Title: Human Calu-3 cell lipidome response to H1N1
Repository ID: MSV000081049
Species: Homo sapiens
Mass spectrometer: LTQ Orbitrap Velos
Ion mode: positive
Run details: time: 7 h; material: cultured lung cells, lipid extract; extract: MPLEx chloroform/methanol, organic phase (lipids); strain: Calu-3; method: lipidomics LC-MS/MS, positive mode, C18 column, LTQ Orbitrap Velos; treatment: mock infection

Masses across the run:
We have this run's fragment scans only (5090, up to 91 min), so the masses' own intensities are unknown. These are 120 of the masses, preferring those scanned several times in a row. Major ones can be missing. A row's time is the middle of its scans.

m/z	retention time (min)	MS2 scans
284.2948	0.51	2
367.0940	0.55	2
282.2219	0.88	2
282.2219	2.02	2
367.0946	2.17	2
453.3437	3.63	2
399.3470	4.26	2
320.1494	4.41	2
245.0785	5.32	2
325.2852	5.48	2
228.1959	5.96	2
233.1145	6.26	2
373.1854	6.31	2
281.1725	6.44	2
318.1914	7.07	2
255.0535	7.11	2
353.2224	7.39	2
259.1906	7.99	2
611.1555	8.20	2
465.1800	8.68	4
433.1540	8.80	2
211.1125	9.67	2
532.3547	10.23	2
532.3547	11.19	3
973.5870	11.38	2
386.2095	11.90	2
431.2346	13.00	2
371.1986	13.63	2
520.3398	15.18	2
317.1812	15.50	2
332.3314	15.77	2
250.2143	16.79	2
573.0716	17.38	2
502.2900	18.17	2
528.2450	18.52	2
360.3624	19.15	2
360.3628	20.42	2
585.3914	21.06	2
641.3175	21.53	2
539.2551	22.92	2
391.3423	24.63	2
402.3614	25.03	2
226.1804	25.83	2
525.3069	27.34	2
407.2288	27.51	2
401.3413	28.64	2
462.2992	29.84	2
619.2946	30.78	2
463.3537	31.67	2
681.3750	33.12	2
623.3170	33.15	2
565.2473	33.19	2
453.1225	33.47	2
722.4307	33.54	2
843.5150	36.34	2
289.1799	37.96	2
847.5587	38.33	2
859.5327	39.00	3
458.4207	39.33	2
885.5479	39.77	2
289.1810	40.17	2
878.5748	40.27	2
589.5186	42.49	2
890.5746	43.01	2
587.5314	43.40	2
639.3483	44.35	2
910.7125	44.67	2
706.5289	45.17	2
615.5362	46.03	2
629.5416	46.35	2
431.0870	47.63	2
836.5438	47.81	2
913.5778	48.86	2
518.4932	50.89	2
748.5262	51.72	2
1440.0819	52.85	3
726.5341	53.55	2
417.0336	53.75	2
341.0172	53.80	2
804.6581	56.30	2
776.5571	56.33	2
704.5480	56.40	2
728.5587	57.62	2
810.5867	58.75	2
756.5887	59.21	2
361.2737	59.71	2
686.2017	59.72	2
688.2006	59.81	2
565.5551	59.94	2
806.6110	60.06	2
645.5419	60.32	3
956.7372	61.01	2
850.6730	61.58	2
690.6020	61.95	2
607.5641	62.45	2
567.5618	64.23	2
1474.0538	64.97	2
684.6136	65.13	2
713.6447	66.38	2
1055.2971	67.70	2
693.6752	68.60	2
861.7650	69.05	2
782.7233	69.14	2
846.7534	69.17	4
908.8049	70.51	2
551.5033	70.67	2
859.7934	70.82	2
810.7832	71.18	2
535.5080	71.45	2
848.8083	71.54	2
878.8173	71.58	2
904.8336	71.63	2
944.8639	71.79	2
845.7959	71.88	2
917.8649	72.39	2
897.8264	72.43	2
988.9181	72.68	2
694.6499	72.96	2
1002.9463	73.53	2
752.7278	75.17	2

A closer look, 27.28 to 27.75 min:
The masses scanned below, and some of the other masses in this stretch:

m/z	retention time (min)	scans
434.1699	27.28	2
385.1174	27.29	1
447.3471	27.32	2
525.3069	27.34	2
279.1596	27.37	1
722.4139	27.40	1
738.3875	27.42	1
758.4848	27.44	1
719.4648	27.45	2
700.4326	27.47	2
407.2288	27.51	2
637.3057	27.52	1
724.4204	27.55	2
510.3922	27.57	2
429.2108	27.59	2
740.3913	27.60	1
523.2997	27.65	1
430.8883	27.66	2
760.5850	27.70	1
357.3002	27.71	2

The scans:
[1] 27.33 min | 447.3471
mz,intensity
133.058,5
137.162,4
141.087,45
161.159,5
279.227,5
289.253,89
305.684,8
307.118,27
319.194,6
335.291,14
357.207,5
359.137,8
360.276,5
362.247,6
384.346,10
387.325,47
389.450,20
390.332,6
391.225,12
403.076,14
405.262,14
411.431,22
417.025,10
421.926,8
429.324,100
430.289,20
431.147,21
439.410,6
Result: Tentative composition C28H47O4+.

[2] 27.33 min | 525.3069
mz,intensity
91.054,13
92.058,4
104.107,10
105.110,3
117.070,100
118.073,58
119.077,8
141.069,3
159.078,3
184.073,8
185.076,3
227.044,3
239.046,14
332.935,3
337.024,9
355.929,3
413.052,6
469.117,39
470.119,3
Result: Fragments with one fitting formula: 117.070 C9H9+, 104.107 C5H14NO+, 91.054 C7H7+. No confident formula. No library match.

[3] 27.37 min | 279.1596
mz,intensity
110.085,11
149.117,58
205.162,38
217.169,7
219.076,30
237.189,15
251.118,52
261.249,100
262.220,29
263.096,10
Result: Tentative composition C16H23O4+. This scan alone may not settle the call.

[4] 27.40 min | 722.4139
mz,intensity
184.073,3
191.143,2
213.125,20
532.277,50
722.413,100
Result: [M+Na]+ of C42H57N3O6; best candidate, uncertain: Antioxidant TH-1790, Cc1cc(C(C)(C)C)c(O)c(C)c1Cn1c(=O)n(Cc2c(C)cc(C(C)(C)C)c(O)c2C)c(=O)n(Cc2c(C)cc(C(C)(C)C)c(O)c2C)c1=O. Likely class: Benzene and substituted derivatives.
Candidates for C42H57N3O6 [M+Na]+, with the chance of each: Antioxidant TH-1790, Cc1cc(C(C)(C)C)c(O)c(C)c1Cn1c(=O)n(Cc2c(C)cc(C(C)(C)C)c(O)c2C)c(=O)n(Cc2c(C)cc(C(C)(C)C)c(O)c2C)c1=O 0.57; CCc1cc(Cn2c(=O)n(Cc3cc(CC)c(O)c(C(C)(C)C)c3)c(=O)n(Cc3cc(CC)c(O)c(C(C)(C)C)c3)c2=O)cc(C(C)(C)C)c1O 0.04; CC(C)c1cc(Cn2c(=O)n(Cc3cc(C(C)C)c(O)c(C(C)C)c3)c(=O)n(Cc3cc(C(C)C)c(O)c(C(C)C)c3)c2=O)cc(C(C)C)c1O 0.04; not listed 0.35
Peaks: 191.143 = C13H19O+; 213.125 = C13H18NaO+; 722.413 = precursor

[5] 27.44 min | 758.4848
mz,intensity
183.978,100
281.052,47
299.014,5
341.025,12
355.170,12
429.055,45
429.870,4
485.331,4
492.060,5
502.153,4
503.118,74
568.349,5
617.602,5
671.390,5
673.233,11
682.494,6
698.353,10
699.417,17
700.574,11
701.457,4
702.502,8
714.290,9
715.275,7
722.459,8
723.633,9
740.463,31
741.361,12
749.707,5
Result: Tentative composition C44H64N5O6+. This ion alone may not settle the call. Much of the strong signal is not assigned to this ion.

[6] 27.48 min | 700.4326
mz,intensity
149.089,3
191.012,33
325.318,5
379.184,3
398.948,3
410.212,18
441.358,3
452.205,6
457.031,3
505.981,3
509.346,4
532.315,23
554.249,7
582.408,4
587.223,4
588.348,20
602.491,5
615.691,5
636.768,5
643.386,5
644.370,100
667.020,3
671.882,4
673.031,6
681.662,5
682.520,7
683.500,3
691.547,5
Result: Comes out with scan 4, and together they fit one molecule, C42H57N3O6, as [M+Na]+ there and [M+H]+ here. Going by this scan only: [M+H]+ of C42H57N3O6; a weak lead is Cc1cc(C(C)(C)C)c(O)c(C)c1Cn1c(=O)n(Cc2c(C)cc(C(C)(C)C)c(O)c2C)c(=O)n(Cc2c(C)cc(O)c(C(C)(C)C)c2C)c1=O or something close to it. Likely class: Benzene and substituted derivatives. This ion alone may not settle the call.
Peaks: 410.212 = C28H28NO2+; 452.205 = C26H30NO6+; 532.315 = C32H42N3O4+; 588.348 = C40H46NO3+; 644.370 = C38H50N3O6+ loss of C4H8

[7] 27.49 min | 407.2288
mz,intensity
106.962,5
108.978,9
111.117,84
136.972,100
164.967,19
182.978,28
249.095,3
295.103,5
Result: Ion C20H39O4S2+, likely [M+H]+ of C20H38O4S2; structure open.
Candidates for C20H38O4S2 [M+H]+, with the chance of each: CCCCC(CC)COC(=O)CSSCC(=O)OCC(CC)CCCC 0.14; CC(C)CCCCCOC(=O)CSSCC(=O)OCCCCCC(C)C 0.12; octyl 2-[(2-octoxy-2-oxoethyl)disulfanyl]acetate, CCCCCCCCOC(=O)CSSCC(=O)OCCCCCCCC 0.06; not listed 0.68
Peaks: 106.962 = C2H3OS2+; 108.978 = C2H5OS2+; 111.117 = C8H15+; 136.972 = C3H5O2S2+; 164.967 = C4H5O3S2+; 182.978 = C4H7O4S2+; 295.103 = C12H23O4S2+

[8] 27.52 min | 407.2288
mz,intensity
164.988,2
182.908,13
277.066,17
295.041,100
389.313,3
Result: Ion formula C20H39O4S2+; adduct and structure open. This scan alone may not settle the call. Much of the strong signal is not assigned to this ion.

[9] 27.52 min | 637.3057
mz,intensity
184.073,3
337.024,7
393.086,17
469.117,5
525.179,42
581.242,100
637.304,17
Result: Tentative composition C33H51O8P2+. This ion alone may not settle the call.
Peaks: 337.024 = C11H15O8P2+; 393.086 = C15H23O8P2+; 469.117 = C21H27O8P2+; 525.179 = C25H35O8P2+; 581.242 = C29H43O8P2+ loss of C4H8; 637.304 = precursor

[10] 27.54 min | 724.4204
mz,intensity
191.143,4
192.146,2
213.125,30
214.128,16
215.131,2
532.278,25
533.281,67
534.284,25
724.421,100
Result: Tentative composition C42H57N3NaO6+. What was isolated is the M+2 isotope of that ion.

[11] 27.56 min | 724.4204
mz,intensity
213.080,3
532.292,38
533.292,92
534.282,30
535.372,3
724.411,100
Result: Tentative composition C42H57N3NaO6+. What was isolated is the M+2 isotope of that ion.

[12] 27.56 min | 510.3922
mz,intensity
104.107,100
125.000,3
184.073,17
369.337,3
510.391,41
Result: Ion C26H57NO6P+, likely [M+H]+ of C26H56NO6P; structure open. Likely class: Glycerophospholipids.
Peaks: 104.107 = C5H14NO+; 184.073 = C5H15NO4P+; 510.391 = precursor

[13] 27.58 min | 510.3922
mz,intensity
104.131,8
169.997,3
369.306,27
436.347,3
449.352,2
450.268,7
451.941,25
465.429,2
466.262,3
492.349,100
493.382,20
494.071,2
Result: Tentative composition C26H57NO6P+. Much of the strong signal is not assigned to this ion.

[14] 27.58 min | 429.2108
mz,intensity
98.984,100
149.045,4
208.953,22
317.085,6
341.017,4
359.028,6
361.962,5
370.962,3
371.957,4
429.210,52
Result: Ion C20H38NaO4S2+, likely [M+Na]+ of C20H38O4S2; structure open. This ion alone may not settle the call.
Peaks: 317.085 = C12H22NaO4S2+; 429.210 = precursor

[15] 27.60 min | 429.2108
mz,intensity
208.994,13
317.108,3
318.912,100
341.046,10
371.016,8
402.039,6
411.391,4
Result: Ion formula C20H38NaO4S2+; adduct and structure open. This ion alone may not settle the call. Much of the strong signal is not assigned to this ion.

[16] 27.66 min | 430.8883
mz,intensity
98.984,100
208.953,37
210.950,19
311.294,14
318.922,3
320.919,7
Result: Likely inorganic or metal-containing ion.

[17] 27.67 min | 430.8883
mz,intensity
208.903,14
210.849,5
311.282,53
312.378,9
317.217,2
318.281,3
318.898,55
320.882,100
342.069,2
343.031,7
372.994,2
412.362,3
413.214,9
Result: Likely inorganic or metal-containing ion. This scan alone may not settle the call.

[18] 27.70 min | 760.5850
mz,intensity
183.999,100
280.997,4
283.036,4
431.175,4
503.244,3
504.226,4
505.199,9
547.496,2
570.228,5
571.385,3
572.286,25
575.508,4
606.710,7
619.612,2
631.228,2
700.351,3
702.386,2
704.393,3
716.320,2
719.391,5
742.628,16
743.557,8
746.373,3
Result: Tentative composition C42H83NO8P+. This scan alone may not settle the call.

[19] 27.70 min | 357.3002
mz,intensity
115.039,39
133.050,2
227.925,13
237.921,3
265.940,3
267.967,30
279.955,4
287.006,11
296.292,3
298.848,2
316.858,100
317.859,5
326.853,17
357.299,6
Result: Tentative composition C21H41O4+. Much of the strong signal is not assigned to this ion.

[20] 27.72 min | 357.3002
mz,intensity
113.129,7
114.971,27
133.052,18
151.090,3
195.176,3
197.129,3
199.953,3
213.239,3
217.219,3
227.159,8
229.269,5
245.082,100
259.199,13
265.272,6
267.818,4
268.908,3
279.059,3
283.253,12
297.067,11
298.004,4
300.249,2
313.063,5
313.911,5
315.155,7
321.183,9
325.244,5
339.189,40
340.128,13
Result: Tentative composition C21H41O4+. This scan alone may not settle the call. Much of the strong signal is not assigned to this ion.

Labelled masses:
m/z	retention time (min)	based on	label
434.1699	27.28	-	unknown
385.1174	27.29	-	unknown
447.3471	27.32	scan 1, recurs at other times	tentatively C28H47O4+ (perhaps background, or a peak's tail)
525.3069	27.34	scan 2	unknown
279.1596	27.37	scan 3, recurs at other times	tentatively C16H23O4+ (perhaps background, or a peak's tail)
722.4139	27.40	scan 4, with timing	tentatively Antioxidant TH-1790, C42H57N3O6 [M+Na]+, usually a lab contaminant, though it may just be [M+Na]+ of the molecule that gives 700.4326 (C42H57N3O6), usually a lab contaminant
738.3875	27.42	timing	probably [M+K]+ of the molecule that gives 700.4326 (C42H57N3O6), usually a lab contaminant
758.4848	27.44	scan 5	tentatively C44H64N5O6+ (the spectrum may be mixed)
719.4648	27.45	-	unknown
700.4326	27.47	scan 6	tentatively Cc1cc(C(C)(C)C)c(O)c(C)c1Cn1c(=O)n(Cc2c(C)cc(C(C)(C)C)c(O)c2C)c(=O)n(Cc2c(C)cc(O)c(C(C)(C)C)c2C)c1=O or an isomer, C42H57N3O6 [M+H]+, usually a lab contaminant
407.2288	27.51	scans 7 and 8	probably C20H38O4S2 [M+H]+
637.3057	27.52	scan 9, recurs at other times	tentatively C33H51O8P2+ (perhaps background, or a peak's tail)
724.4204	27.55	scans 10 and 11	perhaps an isotope peak of C42H57N3NaO6+
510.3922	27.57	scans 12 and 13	probably C26H56NO6P [M+H]+
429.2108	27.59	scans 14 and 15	probably C20H38O4S2 [M+Na]+
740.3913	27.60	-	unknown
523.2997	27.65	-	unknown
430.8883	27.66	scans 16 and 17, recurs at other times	probably an inorganic or metal-containing ion (perhaps background, or a peak's tail)
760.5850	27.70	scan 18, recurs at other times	tentatively C42H83NO8P+ (perhaps background, or a peak's tail)
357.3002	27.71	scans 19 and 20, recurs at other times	tentatively C21H41O4+ (the spectrum may be mixed) (perhaps background, or a peak's tail)

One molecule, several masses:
- At 27.47 min, 2 masses probably come from one molecule, tentatively Cc1cc(C(C)(C)C)c(O)c(C)c1Cn1c(=O)n(Cc2c(C)cc(C(C)(C)C)c(O)c2C)c(=O)n(Cc2c(C)cc(O)c(C(C)(C)C)c2C)c1=O or an isomer (C42H57N3O6), usually a lab contaminant: 700.4326 [M+H]+ and 738.3875 [M+K]+.